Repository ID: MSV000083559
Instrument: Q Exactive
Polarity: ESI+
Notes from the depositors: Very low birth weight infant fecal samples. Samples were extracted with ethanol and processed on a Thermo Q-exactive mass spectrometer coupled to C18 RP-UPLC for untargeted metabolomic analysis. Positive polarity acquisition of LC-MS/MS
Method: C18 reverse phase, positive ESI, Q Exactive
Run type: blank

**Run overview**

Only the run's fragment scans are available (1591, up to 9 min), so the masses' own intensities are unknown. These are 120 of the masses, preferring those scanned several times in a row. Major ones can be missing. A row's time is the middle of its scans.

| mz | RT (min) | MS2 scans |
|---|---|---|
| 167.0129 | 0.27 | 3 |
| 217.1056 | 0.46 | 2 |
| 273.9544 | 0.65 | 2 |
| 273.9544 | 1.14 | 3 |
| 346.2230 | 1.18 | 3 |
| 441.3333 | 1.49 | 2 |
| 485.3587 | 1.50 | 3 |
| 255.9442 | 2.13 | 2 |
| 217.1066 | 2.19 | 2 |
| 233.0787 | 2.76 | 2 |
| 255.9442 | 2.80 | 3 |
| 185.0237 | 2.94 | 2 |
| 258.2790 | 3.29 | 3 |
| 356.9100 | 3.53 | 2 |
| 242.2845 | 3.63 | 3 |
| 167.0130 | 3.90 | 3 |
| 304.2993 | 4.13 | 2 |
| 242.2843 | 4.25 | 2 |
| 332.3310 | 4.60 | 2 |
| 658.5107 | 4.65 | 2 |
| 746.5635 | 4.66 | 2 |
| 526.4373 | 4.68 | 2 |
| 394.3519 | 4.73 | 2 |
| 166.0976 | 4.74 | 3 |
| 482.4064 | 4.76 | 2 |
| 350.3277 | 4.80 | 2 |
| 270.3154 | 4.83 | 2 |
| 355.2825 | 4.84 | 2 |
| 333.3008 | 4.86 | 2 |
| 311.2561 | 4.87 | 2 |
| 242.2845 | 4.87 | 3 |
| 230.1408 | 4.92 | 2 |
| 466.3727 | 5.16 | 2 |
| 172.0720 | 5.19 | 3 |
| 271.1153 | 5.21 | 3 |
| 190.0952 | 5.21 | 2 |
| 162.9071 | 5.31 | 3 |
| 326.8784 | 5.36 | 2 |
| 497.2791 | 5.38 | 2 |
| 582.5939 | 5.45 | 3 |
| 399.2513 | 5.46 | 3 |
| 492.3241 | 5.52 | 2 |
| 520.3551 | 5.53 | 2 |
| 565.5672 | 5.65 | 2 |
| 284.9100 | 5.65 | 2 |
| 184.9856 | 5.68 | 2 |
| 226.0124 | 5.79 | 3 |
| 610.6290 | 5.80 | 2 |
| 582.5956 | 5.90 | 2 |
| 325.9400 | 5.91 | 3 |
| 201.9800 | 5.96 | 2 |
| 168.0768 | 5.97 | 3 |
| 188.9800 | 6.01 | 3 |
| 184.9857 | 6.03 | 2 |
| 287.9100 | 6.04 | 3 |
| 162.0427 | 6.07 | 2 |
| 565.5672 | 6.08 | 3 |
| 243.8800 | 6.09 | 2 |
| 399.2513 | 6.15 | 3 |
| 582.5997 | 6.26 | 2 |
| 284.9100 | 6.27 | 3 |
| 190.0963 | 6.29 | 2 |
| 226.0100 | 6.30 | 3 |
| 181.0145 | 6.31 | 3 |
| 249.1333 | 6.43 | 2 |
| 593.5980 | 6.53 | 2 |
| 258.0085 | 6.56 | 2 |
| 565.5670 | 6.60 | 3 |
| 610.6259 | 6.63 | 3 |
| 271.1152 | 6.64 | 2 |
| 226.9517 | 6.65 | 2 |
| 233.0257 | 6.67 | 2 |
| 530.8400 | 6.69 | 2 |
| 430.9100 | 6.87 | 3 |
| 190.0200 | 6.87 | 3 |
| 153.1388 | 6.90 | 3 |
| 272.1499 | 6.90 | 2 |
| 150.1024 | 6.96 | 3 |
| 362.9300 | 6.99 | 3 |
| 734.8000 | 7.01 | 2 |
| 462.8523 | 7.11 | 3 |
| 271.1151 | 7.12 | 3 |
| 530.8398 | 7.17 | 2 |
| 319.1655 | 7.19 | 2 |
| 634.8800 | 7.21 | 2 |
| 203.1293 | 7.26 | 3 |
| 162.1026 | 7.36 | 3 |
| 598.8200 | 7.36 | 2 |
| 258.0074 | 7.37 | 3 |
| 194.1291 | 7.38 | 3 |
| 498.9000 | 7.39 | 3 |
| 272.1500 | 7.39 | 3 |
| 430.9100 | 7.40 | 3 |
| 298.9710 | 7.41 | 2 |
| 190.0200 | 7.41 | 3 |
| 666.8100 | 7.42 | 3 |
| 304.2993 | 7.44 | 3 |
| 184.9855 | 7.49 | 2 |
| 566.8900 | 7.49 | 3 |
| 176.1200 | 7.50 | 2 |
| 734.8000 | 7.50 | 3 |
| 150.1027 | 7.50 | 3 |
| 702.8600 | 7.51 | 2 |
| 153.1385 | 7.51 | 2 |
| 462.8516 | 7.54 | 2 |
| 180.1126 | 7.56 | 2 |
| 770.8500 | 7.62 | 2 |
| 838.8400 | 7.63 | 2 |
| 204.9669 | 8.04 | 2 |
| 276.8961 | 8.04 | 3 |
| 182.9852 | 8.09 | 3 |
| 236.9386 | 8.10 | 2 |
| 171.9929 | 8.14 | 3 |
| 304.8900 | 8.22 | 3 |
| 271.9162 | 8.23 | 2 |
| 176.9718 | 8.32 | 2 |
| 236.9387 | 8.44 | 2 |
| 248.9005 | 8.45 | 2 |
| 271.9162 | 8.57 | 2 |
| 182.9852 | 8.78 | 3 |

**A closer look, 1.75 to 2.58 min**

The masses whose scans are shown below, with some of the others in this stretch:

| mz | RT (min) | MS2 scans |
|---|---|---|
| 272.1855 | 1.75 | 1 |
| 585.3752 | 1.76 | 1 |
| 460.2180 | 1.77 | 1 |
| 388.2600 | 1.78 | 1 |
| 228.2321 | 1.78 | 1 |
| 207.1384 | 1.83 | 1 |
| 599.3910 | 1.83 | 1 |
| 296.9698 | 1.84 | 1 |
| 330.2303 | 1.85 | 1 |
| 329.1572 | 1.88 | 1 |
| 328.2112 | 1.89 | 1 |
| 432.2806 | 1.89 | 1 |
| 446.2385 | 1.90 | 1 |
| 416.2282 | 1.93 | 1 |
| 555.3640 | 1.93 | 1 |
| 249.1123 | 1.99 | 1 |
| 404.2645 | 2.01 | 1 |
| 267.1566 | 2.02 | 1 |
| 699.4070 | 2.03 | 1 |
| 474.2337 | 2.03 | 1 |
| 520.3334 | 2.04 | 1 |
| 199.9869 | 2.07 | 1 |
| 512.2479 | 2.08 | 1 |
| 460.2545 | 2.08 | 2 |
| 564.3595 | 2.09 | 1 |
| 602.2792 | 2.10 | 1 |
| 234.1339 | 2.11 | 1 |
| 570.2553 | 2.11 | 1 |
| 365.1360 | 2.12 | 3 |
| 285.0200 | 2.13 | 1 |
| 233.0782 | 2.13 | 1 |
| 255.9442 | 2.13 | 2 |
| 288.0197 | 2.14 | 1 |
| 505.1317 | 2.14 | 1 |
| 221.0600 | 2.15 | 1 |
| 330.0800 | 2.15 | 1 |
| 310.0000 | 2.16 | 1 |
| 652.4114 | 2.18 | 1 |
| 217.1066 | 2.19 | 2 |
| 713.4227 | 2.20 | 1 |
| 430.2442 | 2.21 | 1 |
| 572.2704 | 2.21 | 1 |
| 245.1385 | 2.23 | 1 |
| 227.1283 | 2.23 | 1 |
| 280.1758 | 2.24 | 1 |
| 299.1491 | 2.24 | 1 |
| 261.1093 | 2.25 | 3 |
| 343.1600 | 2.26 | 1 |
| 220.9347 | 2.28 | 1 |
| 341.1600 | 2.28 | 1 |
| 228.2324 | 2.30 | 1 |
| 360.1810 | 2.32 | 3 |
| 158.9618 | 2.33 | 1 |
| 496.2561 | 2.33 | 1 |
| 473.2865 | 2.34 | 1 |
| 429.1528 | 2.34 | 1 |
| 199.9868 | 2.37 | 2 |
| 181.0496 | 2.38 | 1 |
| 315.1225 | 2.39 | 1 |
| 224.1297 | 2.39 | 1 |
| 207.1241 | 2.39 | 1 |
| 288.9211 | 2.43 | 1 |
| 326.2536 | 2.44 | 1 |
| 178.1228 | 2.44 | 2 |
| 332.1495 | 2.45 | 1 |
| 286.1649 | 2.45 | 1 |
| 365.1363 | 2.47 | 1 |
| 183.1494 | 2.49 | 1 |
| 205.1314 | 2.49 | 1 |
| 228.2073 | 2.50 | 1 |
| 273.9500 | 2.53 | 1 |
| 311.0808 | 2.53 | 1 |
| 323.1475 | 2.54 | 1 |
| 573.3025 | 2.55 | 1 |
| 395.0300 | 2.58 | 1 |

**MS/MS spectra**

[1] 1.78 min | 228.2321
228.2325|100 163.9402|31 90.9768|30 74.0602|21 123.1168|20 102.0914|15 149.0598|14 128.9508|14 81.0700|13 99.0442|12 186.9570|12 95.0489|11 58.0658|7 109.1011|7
Tentative composition C14H30NO+.

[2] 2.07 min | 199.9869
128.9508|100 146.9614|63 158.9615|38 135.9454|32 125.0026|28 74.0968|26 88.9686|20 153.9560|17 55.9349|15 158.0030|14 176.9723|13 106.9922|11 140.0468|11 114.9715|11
Reads as inorganic or metal-containing ion. (p = 0.80)

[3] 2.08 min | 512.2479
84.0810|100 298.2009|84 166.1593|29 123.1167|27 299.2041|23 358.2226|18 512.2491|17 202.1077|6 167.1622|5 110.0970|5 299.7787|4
Tentative composition C23H39NNaO10+. This ion alone may not settle the call. (p = 0.75).
Fragment ions:
512.2491 C23H39NNaO10+ (precursor)
358.2226 C18H32NO6+ (C5H7NaO4 lost)
298.2009 C16H28NO4+
202.1077 C9H16NO4+
166.1593 C11H20N+
123.1167 C9H15+
110.0970 C7H12N+
84.0810 C5H10N+

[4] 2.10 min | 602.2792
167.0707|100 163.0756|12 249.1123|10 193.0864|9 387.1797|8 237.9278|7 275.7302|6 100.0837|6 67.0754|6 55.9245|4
Likely formula C28H40O13 ([M+NH4]+, ion C28H44NO13+). A better scan would help confirm this. (p = 0.88).
Possible structures for C28H40O13 [M+NH4]+ (probability):
COc1cc(CC(CO)C(COC2OC(CO)C(O)C(O)C2O)Cc2cc(OC)c(O)c(OC)c2)cc(OC)c1O, p=0.23
none of these, p=0.77
Fragment ions:
249.1123 C14H17O4+
193.0864 C11H13O3+
167.0707 C9H11O3+
163.0756 C10H11O2+

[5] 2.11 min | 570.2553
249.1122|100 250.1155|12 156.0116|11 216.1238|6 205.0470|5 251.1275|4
Likely formula C27H36O12 ([M+NH4]+, ion C27H40NO12+). (p = 0.97). Class: Lignan glycosides.
Fragment ions:
251.1275 C14H19O4+
249.1122 C14H17O4+
216.1238 C10H18NO4+

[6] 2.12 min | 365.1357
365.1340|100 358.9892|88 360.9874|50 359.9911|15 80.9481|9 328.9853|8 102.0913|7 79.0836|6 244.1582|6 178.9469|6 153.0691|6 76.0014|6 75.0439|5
The ion is C20H22NaO5+. This ion alone may not settle the call. Some main peaks are unassigned, so the spectrum may be mixed.

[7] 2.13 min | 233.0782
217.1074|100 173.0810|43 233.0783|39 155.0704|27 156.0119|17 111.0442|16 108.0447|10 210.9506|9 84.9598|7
The ion is C11H14NaO4+. This ion alone may not settle the call. Some main peaks are unassigned, so the spectrum may be mixed.

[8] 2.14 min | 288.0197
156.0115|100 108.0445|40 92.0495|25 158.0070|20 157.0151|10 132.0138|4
Tentatively Cc1onc(NS(=O)(=O)c2ccc(N)cc2)c1Cl (C10H10ClN3O3S, [M+H]+). (p = 0.67).
Possible structures for C10H10ClN3O3S [M+H]+ (probability):
Cc1onc(NS(=O)(=O)c2ccc(N)cc2)c1Cl, p=0.67
none of these, p=0.33
Fragment ions:
156.0115 C6H6NO2S+ (C4H5ClN2O lost)
108.0445 C6H6NO+ (C4H5ClN2O2S lost)
92.0495 C6H6N+ (C4H5ClN2O3S lost)

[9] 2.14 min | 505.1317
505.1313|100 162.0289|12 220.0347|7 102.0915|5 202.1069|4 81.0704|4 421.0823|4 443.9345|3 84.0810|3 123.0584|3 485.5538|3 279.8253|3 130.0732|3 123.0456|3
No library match. No confident formula. By mass alone: 102.0915 C5H12NO+, 84.0810 C5H10N+, 81.0704 C6H9+. Possible markers: 84.0810 (lysine or pipecolate immonium).

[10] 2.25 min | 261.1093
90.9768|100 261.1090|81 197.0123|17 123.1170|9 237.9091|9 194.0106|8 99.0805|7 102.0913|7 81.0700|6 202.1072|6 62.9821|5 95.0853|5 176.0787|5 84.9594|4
Tentative composition C13H18NaO4+. This ion alone may not settle the call. Some main peaks are unassigned, so the spectrum may be mixed.

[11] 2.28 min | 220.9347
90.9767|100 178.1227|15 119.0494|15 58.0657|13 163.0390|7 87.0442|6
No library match. No confident formula.

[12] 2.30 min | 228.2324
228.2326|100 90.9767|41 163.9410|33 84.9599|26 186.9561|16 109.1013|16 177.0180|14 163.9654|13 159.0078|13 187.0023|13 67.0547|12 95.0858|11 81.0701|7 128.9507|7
The ion is C14H30NO+. A better scan would help confirm this. Some main peaks are unassigned, so the spectrum may be mixed.

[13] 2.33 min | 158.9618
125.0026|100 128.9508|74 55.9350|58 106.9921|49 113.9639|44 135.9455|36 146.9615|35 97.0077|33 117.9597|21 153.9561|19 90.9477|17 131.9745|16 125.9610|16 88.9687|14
Reads as salt cluster ion. (p = 0.80)

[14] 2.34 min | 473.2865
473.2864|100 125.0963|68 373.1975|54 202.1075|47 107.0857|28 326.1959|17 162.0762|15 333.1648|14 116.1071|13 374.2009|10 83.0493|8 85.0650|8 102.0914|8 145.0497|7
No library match. Ranked ion formulas (unconfirmed): C23H41N2O8+, score 0.42. By mass alone: 125.0963 C8H13O+, 116.1071 C6H14NO+, 107.0857 C8H11+, 102.0914 C5H12NO+, 85.0650 C5H9O+, 83.0493 C5H7O+.

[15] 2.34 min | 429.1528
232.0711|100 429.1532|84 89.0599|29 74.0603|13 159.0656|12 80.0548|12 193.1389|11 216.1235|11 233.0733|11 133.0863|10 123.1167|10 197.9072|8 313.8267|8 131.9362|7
Likely formula C21H26O8 ([M+Na]+, ion C21H26NaO8+). A better scan would help confirm this. (p = 0.89).
Possible structures for C21H26O8 [M+Na]+ (probability):
COc1cc(C(O)C(CO)Oc2c(OC)cc(C=CCO)cc2OC)ccc1O, p=0.31
none of these, p=0.69
Fragment ions:
429.1532 C21H26NaO8+ (precursor)
232.0711 C11H13NaO4+•
159.0656 C7H11O4+
133.0863 C6H13O3+
123.1167 C9H15+
89.0599 C4H9O2+

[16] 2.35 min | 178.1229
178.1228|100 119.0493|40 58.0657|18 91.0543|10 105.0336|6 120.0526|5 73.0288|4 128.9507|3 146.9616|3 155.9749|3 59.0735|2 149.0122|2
Likely formula C11H16NO ([M]+, ion C11H16NO+). (p = 0.84).
Possible structures for C11H16NO [M]+ (probability):
trimethyl(phenacyl)azanium, C[N+](C)(C)CC(=O)c1ccccc1, p=0.52
none of these, p=0.48
Fragment ions:
178.1228 C11H16NO+ (precursor)
119.0493 C8H7O+ (C3H9N lost)
105.0336 C7H5O+ (C4H11N lost)
91.0543 C7H7+ (C4H9NO lost)
58.0657 C3H8N+ (C8H8O lost)

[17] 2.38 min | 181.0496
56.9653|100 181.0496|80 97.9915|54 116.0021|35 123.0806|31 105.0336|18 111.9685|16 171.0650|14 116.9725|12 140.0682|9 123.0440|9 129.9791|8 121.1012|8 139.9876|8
Tentative composition C9H9O4+. Some main peaks are unassigned, so the spectrum may be mixed.

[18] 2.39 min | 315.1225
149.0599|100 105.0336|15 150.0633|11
[M+H]+ of C18H18O5, probably Diethylene glycol dibenzoate, O=C(OCCOCCOC(=O)c1ccccc1)c1ccccc1. (p = 0.84).
Possible structures for C18H18O5 [M+H]+ (probability):
Diethylene glycol dibenzoate, O=C(OCCOCCOC(=O)c1ccccc1)c1ccccc1, p=0.84
none of these, p=0.16
Fragment ions:
149.0599 C9H9O2+ (*CCOC(=O)c1ccccc1)
105.0336 C7H5O+ benzoyl

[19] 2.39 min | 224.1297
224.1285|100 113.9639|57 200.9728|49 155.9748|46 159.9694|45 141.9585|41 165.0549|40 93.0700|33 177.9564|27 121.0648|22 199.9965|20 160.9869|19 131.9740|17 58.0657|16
The ion is C12H18NO3+. A better scan would help confirm this. Some main peaks are unassigned, so the spectrum may be mixed.

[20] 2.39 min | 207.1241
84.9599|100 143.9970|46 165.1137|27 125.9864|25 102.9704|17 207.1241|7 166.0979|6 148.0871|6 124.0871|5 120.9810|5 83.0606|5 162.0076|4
Tentative composition C10H15N4O+. This spectrum alone may not be enough to confirm it. Some main peaks are unassigned, so the spectrum may be mixed.

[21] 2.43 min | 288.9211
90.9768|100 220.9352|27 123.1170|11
Reads as inorganic or metal-containing ion. (p = 0.80)

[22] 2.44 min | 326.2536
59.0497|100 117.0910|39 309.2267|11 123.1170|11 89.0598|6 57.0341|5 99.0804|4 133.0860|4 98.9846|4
Tentatively PPG (5), CC(O)COC(C)COC(C)COC(C)COC(C)CO (C15H32O6, [M+NH4]+). (p = 0.68). Class: Organooxygen compounds.
Possible structures for C15H32O6 [M+NH4]+ (probability):
PPG (5), CC(O)COC(C)COC(C)COC(C)COC(C)CO, p=0.68
OCCCOCCCOCCCOCCCOCCCO, p=0.09
CC(O)COCC(C)OC(C)COCC(C)OC(C)CO, p=0.03
none of these, p=0.20
Fragment ions:
309.2267 C15H33O6+ (NH3 lost)
133.0860 C6H13O3+
123.1170 C9H15+
117.0910 C6H13O2+
99.0804 C6H11O+
89.0598 C4H9O2+
59.0497 C3H7O+
57.0341 C3H5O+

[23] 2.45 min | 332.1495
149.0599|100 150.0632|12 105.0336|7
Tentatively Diethylene glycol dibenzoate, O=C(OCCOCCOC(=O)c1ccccc1)c1ccccc1 (C18H18O5, [M+NH4]+). (p = 0.70). Class: Benzene and substituted derivatives.
Possible structures for C18H18O5 [M+NH4]+ (probability):
Diethylene glycol dibenzoate, O=C(OCCOCCOC(=O)c1ccccc1)c1ccccc1, p=0.70
none of these, p=0.30
Fragment ions:
149.0599 C9H9O2+ (C9H13NO3 lost)
105.0336 C7H5O+

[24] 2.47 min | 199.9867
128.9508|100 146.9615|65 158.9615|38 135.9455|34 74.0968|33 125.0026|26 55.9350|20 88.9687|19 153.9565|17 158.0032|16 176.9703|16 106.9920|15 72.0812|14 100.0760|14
Reads as inorganic or metal-containing ion. (p = 0.80)

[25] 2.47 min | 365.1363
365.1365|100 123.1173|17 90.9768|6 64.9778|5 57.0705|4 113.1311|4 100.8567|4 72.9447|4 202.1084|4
The ion is C20H22NaO5+. This ion alone may not settle the call.

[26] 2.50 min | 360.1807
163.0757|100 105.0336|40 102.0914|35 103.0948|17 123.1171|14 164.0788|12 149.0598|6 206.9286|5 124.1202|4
Tentative composition C20H26NO5+. (p = 0.62).
Fragment ions:
163.0757 C10H11O2+ (C10H15NO3 lost)
149.0598 C9H9O2+
123.1171 C9H15+
105.0336 C7H5O+

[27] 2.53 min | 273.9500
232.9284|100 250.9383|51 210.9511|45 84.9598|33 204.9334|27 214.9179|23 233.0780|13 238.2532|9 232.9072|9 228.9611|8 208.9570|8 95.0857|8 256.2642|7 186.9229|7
Reads as inorganic or metal-containing ion. (p = 0.80)

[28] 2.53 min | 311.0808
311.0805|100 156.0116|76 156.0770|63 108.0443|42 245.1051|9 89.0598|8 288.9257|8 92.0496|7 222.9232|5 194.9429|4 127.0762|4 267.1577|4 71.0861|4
[M+H]+ of C12H14N4O4S, probably Sulfadimethoxine, COc1cc(NS(=O)(=O)c2ccc(N)cc2)nc(OC)n1. (p = 0.76). Class: Benzene and substituted derivatives.
Possible structures for C12H14N4O4S [M+H]+ (probability):
Sulfadimethoxine, COc1cc(NS(=O)(=O)c2ccc(N)cc2)nc(OC)n1, p=0.76
sulphamoprine, COc1cc(OC)nc(NS(=O)(=O)c2ccc(N)cc2)n1, p=0.09
Sulfadoxine, COc1ncnc(NS(=O)(=O)c2ccc(N)cc2)c1OC, p=0.05
none of these, p=0.10
Fragment ions:
311.0805 C12H15N4O4S+ (precursor)
156.0770 C6H10N3O2+ (*Nc1cc(OC)nc(OC)n1)
156.0116 C6H6NO2S+ (*S(=O)(=O)c1ccc(N)cc1)
127.0762 C7H11O2+ (C5H4N4O2S lost)
108.0443 C6H6NO+
92.0496 C6H6N+ (*c1ccc(N)cc1)
89.0598 C4H9O2+
71.0861 C5H11+

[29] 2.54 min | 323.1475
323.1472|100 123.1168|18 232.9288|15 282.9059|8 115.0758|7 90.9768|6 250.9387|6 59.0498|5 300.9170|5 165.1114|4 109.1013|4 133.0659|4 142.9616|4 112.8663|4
Tentative composition C15H24NaO6+. A better scan would help confirm this.

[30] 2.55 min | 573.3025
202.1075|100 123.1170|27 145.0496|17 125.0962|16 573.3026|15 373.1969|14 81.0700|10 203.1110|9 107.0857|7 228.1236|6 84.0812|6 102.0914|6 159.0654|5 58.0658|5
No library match. Ranked ion formulas (unconfirmed): C27H45N2O11+, score 0.30. By mass alone: 125.0962 C8H13O+, 123.1170 C9H15+, 107.0857 C8H11+, 102.0914 C5H12NO+, 84.0812 C5H10N+, 81.0700 C6H9+.

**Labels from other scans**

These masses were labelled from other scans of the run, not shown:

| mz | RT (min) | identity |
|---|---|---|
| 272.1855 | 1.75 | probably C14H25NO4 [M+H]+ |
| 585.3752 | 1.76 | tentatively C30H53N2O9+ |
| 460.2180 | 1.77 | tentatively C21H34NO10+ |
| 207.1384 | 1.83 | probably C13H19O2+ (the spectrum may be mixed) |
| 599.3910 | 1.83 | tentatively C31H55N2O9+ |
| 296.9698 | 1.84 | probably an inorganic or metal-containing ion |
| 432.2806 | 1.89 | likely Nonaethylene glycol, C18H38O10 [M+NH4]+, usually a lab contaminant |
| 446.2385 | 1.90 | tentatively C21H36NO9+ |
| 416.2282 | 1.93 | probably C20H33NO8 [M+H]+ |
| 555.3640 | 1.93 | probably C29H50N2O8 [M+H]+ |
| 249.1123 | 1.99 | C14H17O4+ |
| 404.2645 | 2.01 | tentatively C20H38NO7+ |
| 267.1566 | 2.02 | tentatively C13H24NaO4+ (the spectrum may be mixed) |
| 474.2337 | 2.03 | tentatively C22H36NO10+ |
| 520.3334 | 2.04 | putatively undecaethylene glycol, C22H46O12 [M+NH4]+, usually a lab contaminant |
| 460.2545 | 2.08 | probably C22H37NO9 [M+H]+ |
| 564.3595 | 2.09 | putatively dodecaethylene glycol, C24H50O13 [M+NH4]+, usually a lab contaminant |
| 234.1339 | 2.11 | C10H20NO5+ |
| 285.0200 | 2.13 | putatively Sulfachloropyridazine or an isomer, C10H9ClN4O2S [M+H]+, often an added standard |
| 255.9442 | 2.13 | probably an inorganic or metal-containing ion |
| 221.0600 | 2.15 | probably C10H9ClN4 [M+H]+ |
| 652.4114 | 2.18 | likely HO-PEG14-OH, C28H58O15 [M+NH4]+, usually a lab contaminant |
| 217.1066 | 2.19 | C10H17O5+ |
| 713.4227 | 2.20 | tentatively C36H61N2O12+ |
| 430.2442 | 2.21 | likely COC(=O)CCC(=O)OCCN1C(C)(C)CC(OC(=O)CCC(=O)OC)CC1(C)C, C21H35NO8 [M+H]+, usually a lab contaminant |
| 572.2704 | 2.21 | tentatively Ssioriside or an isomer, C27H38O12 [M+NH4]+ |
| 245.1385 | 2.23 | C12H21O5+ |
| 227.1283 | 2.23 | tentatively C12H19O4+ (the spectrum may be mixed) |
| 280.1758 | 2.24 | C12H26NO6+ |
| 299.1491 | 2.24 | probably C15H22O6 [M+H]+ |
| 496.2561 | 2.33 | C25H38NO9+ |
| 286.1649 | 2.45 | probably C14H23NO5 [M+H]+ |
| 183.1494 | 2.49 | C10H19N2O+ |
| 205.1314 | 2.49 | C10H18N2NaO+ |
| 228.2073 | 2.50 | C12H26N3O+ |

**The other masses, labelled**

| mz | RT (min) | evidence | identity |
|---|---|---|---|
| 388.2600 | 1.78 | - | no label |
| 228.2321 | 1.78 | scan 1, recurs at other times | tentatively C14H30NO+ (perhaps background, or a peak's tail) |
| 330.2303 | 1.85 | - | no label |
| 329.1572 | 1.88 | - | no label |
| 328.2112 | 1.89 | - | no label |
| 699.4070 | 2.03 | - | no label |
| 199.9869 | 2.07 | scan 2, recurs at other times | probably an inorganic or metal-containing ion (perhaps background, or a peak's tail) |
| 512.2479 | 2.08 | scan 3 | tentatively C23H39NNaO10+ |
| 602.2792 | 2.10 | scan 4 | probably C28H40O13 [M+NH4]+ |
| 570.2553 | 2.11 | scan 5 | probably C27H36O12 [M+NH4]+ |
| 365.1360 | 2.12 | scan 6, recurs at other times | probably C20H22NaO5+ (the spectrum may be mixed) (perhaps background, or a peak's tail) |
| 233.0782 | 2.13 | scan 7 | probably C11H14NaO4+ (the spectrum may be mixed) |
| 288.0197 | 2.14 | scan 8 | tentatively Cc1onc(NS(=O)(=O)c2ccc(N)cc2)c1Cl, C10H10ClN3O3S [M+H]+, often an added standard |
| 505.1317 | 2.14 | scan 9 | no label |
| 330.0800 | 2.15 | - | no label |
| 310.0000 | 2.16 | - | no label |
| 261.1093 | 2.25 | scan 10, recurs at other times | tentatively C13H18NaO4+ (the spectrum may be mixed) (perhaps background, or a peak's tail) |
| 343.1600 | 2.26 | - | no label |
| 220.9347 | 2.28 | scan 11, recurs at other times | no label (perhaps background, or a peak's tail) |
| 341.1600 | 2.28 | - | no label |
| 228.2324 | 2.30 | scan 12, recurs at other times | probably C14H30NO+ (the spectrum may be mixed) (perhaps background, or a peak's tail) |
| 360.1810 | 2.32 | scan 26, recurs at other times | tentatively C20H26NO5+ (perhaps background, or a peak's tail) |
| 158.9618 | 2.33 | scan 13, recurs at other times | probably a salt cluster ion (perhaps background, or a peak's tail) |
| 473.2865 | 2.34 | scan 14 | no label |
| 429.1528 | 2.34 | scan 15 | probably C21H26O8 [M+Na]+ |
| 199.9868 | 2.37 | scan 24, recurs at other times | probably an inorganic or metal-containing ion (perhaps background, or a peak's tail) |
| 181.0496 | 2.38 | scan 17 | tentatively C9H9O4+ (the spectrum may be mixed) |
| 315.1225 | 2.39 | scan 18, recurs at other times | likely Diethylene glycol dibenzoate, C18H18O5 [M+H]+, usually a lab contaminant (perhaps background, or a peak's tail) |
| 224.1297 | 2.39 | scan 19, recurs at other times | probably C12H18NO3+ (the spectrum may be mixed) (perhaps background, or a peak's tail) |
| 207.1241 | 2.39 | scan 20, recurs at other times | tentatively C10H15N4O+ (the spectrum may be mixed) (perhaps background, or a peak's tail) |
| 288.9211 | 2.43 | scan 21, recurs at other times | probably an inorganic or metal-containing ion (perhaps background, or a peak's tail) |
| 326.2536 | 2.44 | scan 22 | tentatively PPG (5), C15H32O6 [M+NH4]+, usually a lab contaminant |
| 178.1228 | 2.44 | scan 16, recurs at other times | probably C11H16NO [M]+ (perhaps background, or a peak's tail) |
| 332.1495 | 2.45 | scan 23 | tentatively Diethylene glycol dibenzoate, C18H18O5 [M+NH4]+, usually a lab contaminant |
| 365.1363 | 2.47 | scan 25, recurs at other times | probably C20H22NaO5+ (perhaps background, or a peak's tail) |
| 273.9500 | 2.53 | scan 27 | probably an inorganic or metal-containing ion |
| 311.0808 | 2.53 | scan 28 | likely Sulfadimethoxine, C12H14N4O4S [M+H]+, often an added standard |
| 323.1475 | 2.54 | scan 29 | tentatively C15H24NaO6+ |
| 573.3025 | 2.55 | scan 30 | no label |
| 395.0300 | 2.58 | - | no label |